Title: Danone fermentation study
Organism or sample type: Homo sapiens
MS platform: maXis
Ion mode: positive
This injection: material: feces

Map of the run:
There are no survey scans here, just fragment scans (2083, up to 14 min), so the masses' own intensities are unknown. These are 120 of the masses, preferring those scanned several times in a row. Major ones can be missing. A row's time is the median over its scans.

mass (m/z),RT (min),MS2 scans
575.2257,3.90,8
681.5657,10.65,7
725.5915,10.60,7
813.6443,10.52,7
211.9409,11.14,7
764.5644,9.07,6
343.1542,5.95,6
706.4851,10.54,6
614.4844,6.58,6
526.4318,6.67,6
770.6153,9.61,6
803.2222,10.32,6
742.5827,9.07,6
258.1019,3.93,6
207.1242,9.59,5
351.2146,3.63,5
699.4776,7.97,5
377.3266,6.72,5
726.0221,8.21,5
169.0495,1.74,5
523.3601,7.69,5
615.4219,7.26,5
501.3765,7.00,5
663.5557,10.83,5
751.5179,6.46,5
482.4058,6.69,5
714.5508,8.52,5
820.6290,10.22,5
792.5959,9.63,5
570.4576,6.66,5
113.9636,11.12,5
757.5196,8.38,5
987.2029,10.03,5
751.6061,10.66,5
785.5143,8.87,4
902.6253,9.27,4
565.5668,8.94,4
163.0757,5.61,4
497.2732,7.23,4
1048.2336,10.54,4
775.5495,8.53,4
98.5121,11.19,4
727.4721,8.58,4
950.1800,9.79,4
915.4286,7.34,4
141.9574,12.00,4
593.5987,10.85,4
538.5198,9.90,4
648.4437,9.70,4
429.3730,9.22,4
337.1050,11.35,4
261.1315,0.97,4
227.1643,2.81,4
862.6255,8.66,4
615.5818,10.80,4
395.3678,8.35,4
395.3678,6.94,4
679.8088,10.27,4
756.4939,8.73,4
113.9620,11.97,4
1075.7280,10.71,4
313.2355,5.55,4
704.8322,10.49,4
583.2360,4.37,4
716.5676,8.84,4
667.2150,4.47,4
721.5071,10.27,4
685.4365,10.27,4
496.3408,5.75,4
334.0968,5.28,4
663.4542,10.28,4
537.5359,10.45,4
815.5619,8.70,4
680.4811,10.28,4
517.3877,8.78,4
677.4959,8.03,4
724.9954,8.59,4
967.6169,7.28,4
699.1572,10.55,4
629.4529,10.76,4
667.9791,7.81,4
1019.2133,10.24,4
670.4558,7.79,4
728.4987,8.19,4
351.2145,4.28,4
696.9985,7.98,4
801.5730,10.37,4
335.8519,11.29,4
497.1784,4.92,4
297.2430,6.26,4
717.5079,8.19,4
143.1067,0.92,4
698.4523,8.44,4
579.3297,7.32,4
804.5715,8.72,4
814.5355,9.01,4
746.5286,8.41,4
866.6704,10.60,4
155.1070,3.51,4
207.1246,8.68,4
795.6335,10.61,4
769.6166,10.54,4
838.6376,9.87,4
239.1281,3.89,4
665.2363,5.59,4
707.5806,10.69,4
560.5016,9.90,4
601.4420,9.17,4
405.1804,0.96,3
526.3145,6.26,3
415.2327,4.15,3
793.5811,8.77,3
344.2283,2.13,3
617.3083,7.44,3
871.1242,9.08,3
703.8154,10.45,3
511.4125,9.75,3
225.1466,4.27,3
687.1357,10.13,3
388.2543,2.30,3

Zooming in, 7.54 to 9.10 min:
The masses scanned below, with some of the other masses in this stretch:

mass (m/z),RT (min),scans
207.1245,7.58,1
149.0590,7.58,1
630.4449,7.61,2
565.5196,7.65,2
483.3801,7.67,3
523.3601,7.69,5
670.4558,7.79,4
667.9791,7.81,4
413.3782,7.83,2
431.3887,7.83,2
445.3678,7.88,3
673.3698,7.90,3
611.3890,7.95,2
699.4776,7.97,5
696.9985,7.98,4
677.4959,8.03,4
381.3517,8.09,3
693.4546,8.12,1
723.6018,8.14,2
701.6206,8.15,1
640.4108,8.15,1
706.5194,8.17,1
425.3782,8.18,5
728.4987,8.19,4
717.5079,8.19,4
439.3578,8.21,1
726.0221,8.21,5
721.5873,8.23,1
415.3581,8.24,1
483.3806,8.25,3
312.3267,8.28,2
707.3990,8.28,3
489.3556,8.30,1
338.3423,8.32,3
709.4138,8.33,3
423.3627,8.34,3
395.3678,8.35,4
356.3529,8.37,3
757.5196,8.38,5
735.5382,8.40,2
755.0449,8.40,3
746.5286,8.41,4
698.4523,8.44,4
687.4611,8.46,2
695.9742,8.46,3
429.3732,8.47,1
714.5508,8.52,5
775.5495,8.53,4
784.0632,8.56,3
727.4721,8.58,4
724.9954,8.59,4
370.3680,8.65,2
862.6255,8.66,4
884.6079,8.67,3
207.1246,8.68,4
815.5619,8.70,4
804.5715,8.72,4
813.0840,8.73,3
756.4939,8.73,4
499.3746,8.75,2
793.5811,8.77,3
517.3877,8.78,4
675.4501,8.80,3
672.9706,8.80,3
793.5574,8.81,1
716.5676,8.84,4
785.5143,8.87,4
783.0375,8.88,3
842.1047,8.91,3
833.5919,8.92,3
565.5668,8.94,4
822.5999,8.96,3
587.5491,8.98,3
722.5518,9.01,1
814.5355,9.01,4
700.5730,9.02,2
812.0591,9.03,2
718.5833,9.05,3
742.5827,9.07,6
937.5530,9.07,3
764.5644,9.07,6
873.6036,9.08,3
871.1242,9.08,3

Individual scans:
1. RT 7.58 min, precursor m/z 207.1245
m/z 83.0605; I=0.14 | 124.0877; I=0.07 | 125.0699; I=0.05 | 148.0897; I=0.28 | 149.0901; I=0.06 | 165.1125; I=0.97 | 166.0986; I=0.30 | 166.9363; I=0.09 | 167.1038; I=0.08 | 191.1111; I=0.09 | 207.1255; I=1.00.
C10H11N3O, [M+NH4]+, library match (level 2). SMILES CC1CC=NN1C(=O)c1cccnc1 The isomer Azolimine (Cn1c(O)cn(-c2ccccc2)c1=N) fits about as well. (Pyridines and derivatives).
Assigned peaks: m/z 83.0605 C4H7N2+ | m/z 124.0877 C6H10N3+ loss of C4H5NO | m/z 165.1125 C8H13N4+ loss of C2H2O | m/z 207.1255 precursor

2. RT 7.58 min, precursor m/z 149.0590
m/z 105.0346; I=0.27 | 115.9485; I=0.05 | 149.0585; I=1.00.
Ion formula probably C9H9O2+. Possibly formed in the source.

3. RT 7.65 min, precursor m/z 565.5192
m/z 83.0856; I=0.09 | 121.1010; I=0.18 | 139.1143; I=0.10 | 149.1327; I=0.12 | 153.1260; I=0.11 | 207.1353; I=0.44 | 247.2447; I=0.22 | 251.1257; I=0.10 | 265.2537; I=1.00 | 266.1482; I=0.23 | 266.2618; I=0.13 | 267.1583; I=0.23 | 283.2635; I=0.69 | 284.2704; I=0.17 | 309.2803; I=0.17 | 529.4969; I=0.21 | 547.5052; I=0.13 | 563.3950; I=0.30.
The ion is C36H69O4+. (p = 1.00). Class: Fatty Acyls.
Assigned peaks: m/z 83.0856 C6H11+ | m/z 121.1010 C9H13+ | m/z 149.1327 C11H17+ | m/z 265.2537 C18H33O+ | m/z 283.2635 C18H35O2+ | m/z 529.4969 C36H65O2+ loss of 2 H2O | m/z 547.5052 C36H67O3+ loss of H2O

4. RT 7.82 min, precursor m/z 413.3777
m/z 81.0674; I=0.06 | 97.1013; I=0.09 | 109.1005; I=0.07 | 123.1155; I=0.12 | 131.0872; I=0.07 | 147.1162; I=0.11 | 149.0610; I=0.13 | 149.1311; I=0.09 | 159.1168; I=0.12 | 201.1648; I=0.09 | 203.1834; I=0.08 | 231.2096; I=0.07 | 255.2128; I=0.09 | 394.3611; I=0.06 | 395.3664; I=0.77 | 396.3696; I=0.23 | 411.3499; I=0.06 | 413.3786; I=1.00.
The ion is C29H49O+. (p = 1.00). Class: Steroids and steroid derivatives.
Assigned peaks: m/z 97.1013 C7H13+ | m/z 109.1005 C8H13+ | m/z 147.1162 C11H15+ | m/z 159.1168 C12H15+ | m/z 231.2096 C17H27+ | m/z 395.3664 C29H47+ loss of H2O | m/z 413.3786 precursor
Candidates for C29H48O [M+H]+, with the chance of each: 24-Methylenelophenol, C=C(CCC(C)C1CCC2C3=CCC4C(C)C(O)CCC4(C)C3CCC21C)C(C)C (0.11) | C=C(CCC(C)C1CCC2C3=C(CCC21C)C1(C)C(O)CCC(C)C1CC3)C(C)C (0.09) | CC(C)=C(C)CCC(C)C1CCC2C3=C(CCC21C)C1(C)CCC(O)C(C)C1CC3 (0.07) | other (0.73)

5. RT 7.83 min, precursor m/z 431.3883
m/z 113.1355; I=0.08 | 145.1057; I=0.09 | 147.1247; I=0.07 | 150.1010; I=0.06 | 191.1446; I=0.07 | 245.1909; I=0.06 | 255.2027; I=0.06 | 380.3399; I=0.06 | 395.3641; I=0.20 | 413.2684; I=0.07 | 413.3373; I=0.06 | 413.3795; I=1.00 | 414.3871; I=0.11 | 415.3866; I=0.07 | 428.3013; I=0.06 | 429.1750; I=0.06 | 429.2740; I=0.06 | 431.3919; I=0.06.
The ion is C29H51O2+. (p = 0.93).
Assigned peaks: m/z 245.1909 C17H25O+ | m/z 413.3795 C29H49O+ loss of H2O | m/z 414.3871 C29H50O+• | m/z 431.3919 precursor

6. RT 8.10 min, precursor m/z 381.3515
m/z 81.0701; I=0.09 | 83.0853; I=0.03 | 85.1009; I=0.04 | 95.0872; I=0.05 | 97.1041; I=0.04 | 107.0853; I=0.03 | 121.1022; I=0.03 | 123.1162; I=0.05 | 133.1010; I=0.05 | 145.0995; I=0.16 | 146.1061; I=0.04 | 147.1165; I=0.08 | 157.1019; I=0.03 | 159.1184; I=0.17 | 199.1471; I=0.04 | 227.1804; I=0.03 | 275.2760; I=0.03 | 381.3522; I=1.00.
The ion is C28H45+. This scan alone may not settle the call.

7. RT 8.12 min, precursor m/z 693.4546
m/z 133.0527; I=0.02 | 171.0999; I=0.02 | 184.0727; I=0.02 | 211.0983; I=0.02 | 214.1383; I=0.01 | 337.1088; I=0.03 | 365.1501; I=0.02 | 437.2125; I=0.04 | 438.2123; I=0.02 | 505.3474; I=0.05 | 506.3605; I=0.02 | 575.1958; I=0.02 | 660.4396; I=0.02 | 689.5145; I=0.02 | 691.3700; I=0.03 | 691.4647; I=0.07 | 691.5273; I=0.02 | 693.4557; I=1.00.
The ion is C37H66NaO10+. This scan alone may not settle the call.

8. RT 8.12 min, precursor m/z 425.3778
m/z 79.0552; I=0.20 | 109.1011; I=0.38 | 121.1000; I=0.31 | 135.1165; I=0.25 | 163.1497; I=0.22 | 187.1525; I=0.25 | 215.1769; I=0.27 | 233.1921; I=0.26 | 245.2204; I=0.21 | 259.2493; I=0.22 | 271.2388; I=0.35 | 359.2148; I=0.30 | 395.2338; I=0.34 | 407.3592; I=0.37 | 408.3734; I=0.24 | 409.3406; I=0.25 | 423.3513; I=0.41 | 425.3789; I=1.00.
Ion formula probably C30H49O+.

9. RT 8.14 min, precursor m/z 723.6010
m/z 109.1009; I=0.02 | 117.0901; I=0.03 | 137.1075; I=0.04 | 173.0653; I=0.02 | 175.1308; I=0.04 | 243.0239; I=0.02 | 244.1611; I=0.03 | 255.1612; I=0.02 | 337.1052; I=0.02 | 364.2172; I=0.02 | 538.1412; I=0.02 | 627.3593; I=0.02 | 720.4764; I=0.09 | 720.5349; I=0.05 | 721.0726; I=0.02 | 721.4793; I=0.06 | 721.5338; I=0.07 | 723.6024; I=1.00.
Ion formula probably C44H80N2NaO4+. This ion alone may not settle the call.

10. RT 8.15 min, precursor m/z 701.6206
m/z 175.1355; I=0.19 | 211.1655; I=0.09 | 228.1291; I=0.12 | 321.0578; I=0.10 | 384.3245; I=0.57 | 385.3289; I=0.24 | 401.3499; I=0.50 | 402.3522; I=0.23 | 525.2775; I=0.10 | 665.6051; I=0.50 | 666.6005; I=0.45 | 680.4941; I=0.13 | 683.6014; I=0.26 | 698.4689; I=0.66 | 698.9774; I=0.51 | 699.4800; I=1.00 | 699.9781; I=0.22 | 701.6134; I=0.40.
The ion is C44H81N2O4+. This scan alone may not settle the call.

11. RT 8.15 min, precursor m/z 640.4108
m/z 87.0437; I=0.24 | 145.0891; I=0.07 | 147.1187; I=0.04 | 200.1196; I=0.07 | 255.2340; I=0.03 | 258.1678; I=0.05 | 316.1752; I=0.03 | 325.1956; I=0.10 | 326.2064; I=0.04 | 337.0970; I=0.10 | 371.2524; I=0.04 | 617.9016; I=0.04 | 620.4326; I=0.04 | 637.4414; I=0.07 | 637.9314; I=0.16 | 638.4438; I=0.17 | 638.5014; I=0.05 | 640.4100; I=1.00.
Fragments with one fitting formula: 87.0437 C4H7O2+.

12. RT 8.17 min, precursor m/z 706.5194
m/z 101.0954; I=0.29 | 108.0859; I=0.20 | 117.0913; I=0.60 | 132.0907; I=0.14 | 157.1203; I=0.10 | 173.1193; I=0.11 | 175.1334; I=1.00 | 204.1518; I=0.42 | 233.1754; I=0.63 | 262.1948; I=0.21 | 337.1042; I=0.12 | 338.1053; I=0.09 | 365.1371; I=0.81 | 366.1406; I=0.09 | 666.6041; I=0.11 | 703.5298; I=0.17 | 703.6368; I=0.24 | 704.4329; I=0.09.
Fragments with one fitting formula: 117.0913 C6H13O2+.

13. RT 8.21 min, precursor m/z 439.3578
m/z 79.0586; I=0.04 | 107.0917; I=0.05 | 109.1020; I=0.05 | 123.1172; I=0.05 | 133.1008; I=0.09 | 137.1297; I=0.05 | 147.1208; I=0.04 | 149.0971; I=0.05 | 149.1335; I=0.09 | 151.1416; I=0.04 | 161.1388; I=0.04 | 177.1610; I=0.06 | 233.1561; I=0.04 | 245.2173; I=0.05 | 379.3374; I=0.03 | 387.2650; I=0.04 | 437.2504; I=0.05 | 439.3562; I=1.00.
Ion formula probably C30H47O2+.

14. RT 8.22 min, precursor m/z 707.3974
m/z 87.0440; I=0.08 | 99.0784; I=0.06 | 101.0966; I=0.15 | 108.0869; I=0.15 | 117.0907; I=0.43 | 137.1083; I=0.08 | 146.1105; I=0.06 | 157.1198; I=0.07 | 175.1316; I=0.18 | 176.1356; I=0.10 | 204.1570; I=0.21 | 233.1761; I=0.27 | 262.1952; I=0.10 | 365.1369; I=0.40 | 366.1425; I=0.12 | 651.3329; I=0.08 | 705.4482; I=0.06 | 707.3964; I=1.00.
Precursor loses C4H8 to 651.3329. Fragments with one fitting formula: 101.0966 C6H13O+, 87.0440 C4H7O2+.

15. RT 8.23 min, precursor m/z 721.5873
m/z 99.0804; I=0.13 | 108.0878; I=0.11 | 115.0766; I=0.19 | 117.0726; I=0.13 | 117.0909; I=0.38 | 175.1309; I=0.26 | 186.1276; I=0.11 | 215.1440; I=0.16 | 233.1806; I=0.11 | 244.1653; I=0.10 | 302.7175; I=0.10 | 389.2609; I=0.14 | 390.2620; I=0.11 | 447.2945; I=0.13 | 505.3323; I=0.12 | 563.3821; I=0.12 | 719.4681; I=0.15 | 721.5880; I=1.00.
Fragments with one fitting formula: 117.0909 C6H13O2+, 99.0804 C6H11O+.

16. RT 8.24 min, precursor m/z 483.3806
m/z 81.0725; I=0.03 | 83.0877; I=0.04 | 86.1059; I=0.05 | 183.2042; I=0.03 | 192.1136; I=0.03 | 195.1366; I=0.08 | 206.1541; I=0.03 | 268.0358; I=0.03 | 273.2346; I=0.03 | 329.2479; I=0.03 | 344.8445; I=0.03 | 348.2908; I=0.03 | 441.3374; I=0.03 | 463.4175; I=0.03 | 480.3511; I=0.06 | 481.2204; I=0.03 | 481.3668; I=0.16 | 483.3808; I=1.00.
Ion formula probably C32H51O3+. This scan alone may not settle the call.

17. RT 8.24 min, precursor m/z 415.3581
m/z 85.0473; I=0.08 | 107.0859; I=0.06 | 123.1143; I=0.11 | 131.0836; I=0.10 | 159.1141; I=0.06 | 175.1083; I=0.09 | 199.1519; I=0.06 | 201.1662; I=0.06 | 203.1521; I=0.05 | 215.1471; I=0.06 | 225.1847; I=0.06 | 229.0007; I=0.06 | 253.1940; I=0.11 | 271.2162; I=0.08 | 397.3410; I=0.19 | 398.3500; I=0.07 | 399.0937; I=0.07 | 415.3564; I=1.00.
Ion formula probably C28H47O2+. This scan alone may not settle the call.

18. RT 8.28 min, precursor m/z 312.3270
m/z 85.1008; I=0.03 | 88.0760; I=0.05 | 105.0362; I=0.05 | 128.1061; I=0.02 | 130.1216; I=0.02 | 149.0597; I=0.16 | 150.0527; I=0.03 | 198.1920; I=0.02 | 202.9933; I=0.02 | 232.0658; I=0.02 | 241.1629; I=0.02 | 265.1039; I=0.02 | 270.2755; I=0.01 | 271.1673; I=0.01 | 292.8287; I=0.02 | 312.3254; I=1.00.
Ion formula probably C20H42NO+. This scan alone may not settle the call.

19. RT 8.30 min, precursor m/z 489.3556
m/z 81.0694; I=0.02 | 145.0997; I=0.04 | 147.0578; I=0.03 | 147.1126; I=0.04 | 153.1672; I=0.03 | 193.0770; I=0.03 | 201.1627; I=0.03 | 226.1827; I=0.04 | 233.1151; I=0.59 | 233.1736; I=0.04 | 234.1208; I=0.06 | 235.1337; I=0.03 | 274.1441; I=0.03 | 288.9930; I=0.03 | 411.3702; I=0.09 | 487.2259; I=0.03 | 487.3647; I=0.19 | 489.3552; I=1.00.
Ion formula probably C30H49O5+. This scan alone may not settle the call.

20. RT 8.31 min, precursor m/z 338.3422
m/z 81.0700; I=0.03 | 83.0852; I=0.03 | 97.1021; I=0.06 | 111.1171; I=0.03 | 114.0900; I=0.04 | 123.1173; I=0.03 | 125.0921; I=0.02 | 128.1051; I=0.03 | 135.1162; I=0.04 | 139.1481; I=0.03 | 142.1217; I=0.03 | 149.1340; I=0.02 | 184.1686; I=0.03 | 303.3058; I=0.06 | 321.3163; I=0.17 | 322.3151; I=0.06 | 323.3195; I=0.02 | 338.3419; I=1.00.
Ion C22H44NO+, likely [M+H]+ of C22H43NO; structure open. (p = 0.95). Class: Fatty Acyls.
Assigned peaks: m/z 81.0700 C6H9+ | m/z 83.0852 C6H11+ | m/z 97.1021 C7H13+ | m/z 111.1171 C8H15+ | m/z 123.1173 C9H15+ | m/z 135.1162 C10H15+ | m/z 139.1481 C10H19+ | m/z 142.1217 C8H16NO+ | m/z 184.1686 C11H22NO+ | m/z 303.3058 C22H39+ loss of H2O + NH3 | m/z 321.3163 C22H41O+ loss of NH3 | m/z 338.3419 precursor

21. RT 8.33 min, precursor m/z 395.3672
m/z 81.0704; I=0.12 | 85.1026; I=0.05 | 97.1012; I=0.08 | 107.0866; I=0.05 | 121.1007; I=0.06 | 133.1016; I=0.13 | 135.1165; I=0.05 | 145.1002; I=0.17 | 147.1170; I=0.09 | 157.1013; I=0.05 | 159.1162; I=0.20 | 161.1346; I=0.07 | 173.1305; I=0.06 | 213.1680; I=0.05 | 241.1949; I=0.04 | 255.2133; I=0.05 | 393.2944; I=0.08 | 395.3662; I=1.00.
Ion formula probably C29H47+. (p = 0.88). Class: Steroids and steroid derivatives.
Assigned peaks: m/z 81.0704 C6H9+ | m/z 97.1012 C7H13+ | m/z 121.1007 C9H13+ | m/z 133.1016 C10H13+ | m/z 135.1165 C10H15+ | m/z 145.1002 C11H13+ | m/z 147.1170 C11H15+ | m/z 157.1013 C12H13+ | m/z 159.1162 C12H15+ | m/z 241.1949 C18H25+ | m/z 395.3662 precursor
Candidates, with the chance of each: Ikshusterol, CCC(CCC(C)C1CCC2C3C(O)C=C4CC(O)CCC4(C)C3CCC12C)C(C)C as [M+H-2H2O]+ (0.19) | Stigmast-4-ene-3,6-diol, CCC(CCC(C)C1CCC2C3CC(O)C4=CC(O)CCC4(C)C3CCC12C)C(C)C as [M+H-2H2O]+ (0.04) | CCC(CCC(C)C1CCC2C3C=CC4=CC=CCC4(C)C3CCC12C)C(C)C as [M+H]+ (0.04) | other (0.73)

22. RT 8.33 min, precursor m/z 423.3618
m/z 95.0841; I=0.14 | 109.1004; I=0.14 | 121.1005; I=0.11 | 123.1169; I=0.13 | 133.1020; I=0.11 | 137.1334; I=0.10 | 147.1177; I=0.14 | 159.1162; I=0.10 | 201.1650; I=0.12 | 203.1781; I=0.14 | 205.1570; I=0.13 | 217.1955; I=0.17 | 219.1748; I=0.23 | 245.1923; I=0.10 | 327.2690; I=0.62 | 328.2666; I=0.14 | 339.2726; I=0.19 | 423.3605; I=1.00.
Ion C30H47O+, likely [M+H]+ of C30H46O; structure open. (p = 0.83).
Assigned peaks: m/z 109.1004 C8H13+ | m/z 121.1005 C9H13+ | m/z 123.1169 C9H15+ | m/z 133.1020 C10H13+ | m/z 159.1162 C12H15+ | m/z 217.1955 C16H25+ | m/z 219.1748 C15H23O+ | m/z 327.2690 C23H35O+ loss of C7H12 | m/z 423.3605 precursor

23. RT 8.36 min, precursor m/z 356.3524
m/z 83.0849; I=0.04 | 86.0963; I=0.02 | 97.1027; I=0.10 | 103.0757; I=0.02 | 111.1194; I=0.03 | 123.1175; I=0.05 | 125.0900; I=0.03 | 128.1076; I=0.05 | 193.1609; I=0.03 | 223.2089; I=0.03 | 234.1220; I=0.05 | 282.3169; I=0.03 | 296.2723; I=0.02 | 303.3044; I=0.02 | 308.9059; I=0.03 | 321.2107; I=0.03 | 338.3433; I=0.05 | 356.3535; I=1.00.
Ion formula probably C22H46NO2+.

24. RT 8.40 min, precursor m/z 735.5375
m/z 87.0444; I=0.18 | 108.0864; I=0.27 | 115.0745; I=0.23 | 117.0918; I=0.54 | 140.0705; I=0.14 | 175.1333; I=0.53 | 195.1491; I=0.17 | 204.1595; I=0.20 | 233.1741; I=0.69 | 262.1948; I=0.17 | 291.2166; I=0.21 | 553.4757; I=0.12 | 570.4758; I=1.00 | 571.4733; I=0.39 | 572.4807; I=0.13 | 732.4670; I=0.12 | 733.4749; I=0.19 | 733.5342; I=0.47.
Fragments with one fitting formula: 140.0705 C7H10NO2+, 87.0444 C4H7O2+.

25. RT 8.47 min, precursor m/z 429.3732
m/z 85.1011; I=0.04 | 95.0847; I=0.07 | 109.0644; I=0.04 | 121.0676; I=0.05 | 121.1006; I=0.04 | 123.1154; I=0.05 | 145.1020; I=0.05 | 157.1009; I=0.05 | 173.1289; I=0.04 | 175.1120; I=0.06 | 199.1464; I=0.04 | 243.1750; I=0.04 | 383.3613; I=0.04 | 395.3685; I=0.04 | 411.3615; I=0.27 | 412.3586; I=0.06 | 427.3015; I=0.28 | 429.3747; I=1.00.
Ion formula probably C29H49O2+.

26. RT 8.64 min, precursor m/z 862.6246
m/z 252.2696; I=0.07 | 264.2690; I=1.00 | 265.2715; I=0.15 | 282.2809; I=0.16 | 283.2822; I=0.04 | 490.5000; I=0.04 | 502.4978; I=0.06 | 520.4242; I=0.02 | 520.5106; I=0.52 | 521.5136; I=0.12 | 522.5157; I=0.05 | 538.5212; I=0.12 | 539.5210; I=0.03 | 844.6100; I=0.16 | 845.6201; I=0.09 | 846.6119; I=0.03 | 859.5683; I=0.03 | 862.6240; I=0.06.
[M+H]+ of Hex2Cer 18:1;O2/16:0, C46H87NO13; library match, given at the level the spectrum supports. Compound class: dihexosylceramide.
Assigned peaks: m/z 252.2696 C17H34N+ | m/z 264.2690 C18H34N+ | m/z 490.5000 C33H64NO+ | m/z 502.4978 C34H64NO+ | m/z 520.5106 C34H66NO2+ | m/z 538.5212 C34H68NO3+ | m/z 862.6240 precursor

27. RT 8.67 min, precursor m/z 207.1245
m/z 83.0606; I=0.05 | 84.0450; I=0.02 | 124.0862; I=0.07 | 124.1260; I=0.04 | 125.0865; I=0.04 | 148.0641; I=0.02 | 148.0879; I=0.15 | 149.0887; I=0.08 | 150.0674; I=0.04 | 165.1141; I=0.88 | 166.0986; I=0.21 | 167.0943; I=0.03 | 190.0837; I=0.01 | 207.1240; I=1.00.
Ion C10H15N4O+, likely [M+H]+ of C10H14N4O; structure open. (p = 0.79).
Assigned peaks: m/z 83.0606 C4H7N2+ | m/z 124.0862 C6H10N3+ loss of C4H5NO | m/z 165.1141 C8H13N4+ loss of C2H2O | m/z 207.1240 precursor

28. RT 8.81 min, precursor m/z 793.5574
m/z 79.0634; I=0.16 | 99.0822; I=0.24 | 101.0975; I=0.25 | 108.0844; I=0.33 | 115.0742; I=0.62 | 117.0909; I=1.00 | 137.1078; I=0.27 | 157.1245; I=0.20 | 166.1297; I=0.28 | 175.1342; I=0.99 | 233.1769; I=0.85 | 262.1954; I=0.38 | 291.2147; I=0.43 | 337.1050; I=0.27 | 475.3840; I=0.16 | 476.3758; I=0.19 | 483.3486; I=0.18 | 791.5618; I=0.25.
Fragments with one fitting formula: 137.1078 C8H13N2+, 117.0909 C6H13O2+.

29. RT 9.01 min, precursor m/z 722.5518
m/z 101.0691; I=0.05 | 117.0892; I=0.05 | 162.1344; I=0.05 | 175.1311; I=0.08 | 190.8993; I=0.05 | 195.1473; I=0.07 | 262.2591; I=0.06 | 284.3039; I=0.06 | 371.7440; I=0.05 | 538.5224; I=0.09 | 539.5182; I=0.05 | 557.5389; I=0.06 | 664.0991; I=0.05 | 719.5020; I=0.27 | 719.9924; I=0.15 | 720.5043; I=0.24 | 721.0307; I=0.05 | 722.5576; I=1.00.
Ion formula probably C40H77NNaO8+. This ion alone may not settle the call.

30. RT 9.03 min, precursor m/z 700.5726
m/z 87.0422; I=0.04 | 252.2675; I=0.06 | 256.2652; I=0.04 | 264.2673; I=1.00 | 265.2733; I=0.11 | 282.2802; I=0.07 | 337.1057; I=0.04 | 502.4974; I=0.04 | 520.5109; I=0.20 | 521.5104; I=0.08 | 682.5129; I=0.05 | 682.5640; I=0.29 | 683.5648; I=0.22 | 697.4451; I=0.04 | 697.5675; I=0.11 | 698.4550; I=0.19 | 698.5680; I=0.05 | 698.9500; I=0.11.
Level 3: HexCer 18:1;O2/16:0 | C40H77NO8 | [M+H]+.
Assigned peaks: m/z 252.2675 C17H34N+ | m/z 264.2673 C18H34N+ | m/z 282.2802 C18H36NO+ | m/z 502.4974 C34H64NO+ | m/z 520.5109 C34H66NO2+ | m/z 521.5104 C38H65+ | m/z 682.5640 C40H76NO7+ loss of H2O

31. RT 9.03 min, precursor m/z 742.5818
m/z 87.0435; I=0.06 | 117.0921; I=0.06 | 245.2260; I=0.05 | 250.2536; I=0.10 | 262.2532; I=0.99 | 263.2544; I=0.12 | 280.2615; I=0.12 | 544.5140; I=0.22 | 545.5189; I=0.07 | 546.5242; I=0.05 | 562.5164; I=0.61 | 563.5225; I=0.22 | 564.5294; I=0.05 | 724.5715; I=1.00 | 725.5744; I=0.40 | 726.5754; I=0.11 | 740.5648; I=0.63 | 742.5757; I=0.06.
Ion C42H80NO9+, likely [M+H]+ of C42H79NO9; structure open. (p = 0.98). Class: Sphingolipids.
Assigned peaks: m/z 87.0435 C4H7O2+ | m/z 245.2260 C18H29+ | m/z 250.2536 C17H32N+ | m/z 262.2532 C18H32N+ | m/z 546.5242 C36H68NO2+ | m/z 562.5164 C36H68NO3+ | m/z 724.5715 C42H78NO8+ loss of H2O | m/z 742.5757 precursor

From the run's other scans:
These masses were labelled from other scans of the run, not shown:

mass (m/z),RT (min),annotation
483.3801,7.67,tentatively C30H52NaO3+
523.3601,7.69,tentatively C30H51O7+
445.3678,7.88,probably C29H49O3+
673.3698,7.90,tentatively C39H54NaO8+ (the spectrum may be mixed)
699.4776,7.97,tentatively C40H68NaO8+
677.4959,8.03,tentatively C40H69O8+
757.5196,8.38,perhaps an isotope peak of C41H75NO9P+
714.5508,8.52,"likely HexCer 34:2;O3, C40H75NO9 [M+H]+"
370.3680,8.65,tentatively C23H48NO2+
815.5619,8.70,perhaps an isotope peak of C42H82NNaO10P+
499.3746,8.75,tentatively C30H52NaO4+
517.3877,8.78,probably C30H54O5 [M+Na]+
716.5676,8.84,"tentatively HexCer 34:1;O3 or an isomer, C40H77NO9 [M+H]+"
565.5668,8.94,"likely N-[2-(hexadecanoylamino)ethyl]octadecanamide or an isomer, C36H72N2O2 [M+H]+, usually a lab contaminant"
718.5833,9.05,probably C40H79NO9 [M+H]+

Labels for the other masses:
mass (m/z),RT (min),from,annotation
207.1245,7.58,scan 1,"putatively CC1CC=NN1C(=O)c1cccnc1 or an isomer, C10H11N3O [M+NH4]+"
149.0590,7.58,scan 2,tentatively C9H9O2+
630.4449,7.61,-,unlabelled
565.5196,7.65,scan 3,C36H69O4+
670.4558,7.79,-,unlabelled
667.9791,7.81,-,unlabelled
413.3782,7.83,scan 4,C29H49O+
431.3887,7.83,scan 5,C29H51O2+
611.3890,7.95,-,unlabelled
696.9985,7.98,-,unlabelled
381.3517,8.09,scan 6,probably C28H45+
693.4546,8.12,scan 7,probably C37H66NaO10+
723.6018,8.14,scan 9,tentatively C44H80N2NaO4+
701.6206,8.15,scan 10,probably C44H81N2O4+
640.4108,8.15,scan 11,unlabelled
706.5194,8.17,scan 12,unlabelled
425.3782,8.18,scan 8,tentatively C30H49O+
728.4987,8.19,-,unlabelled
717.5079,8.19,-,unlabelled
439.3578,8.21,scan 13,tentatively C30H47O2+
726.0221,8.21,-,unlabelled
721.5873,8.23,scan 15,unlabelled
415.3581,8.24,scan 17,tentatively C28H47O2+
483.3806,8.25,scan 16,tentatively C32H51O3+
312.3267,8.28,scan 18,tentatively C20H42NO+
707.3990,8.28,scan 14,unlabelled
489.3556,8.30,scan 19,tentatively C30H49O5+
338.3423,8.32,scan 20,probably C22H43NO [M+H]+
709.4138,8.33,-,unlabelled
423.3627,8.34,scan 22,probably C30H46O [M+H]+
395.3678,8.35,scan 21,tentatively C29H47+
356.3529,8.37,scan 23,tentatively C22H46NO2+
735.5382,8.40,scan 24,unlabelled
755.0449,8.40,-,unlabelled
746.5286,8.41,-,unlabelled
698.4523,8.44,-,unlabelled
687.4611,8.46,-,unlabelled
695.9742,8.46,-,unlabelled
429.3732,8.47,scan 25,tentatively C29H49O2+
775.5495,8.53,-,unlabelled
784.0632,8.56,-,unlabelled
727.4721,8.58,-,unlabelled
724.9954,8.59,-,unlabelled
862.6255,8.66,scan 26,"putatively Hex2Cer 18:1;O2/16:0, C46H87NO13 [M+H]+"
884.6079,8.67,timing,probably [M+Na]+ of the molecule that gives 862.6255 (putatively Hex2Cer 18:1;O2/16:0)
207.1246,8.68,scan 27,probably C10H14N4O [M+H]+
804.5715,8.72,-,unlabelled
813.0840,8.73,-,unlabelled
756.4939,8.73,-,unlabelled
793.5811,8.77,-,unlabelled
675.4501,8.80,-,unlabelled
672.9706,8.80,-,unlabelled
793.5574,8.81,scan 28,unlabelled
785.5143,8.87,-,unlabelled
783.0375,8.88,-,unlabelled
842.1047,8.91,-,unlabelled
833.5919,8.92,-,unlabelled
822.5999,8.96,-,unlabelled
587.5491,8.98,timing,"probably [M+Na]+ of the molecule that gives 565.5668 (likely N-[2-(hexadecanoylamino)ethyl]octadecanamide or an isomer), usually a lab contaminant"
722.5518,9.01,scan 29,tentatively C40H77NNaO8+
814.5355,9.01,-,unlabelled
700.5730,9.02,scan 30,"HexCer 18:1;O2/16:0, C40H77NO8 [M+H]+"
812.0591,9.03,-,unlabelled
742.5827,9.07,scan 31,probably C42H79NO9 [M+H]+
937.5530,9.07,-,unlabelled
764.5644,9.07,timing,probably [M+Na]+ of the molecule that gives 742.5827 (C42H79NO9)
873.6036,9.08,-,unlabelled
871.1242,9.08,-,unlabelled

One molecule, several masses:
- At 8.66 min, 2 masses probably come from one molecule, putatively Hex2Cer 18:1;O2/16:0 (C46H87NO13): 862.6255 [M+H]+ and 884.6079 [M+Na]+.
- At 8.94 min, 2 masses probably come from one molecule, likely N-[2-(hexadecanoylamino)ethyl]octadecanamide or an isomer (C36H72N2O2), usually a lab contaminant: 565.5668 [M+H]+ and 587.5491 [M+Na]+.
- At 9.07 min, 2 masses probably come from one molecule, C42H79NO9: 742.5827 [M+H]+ and 764.5644 [M+Na]+.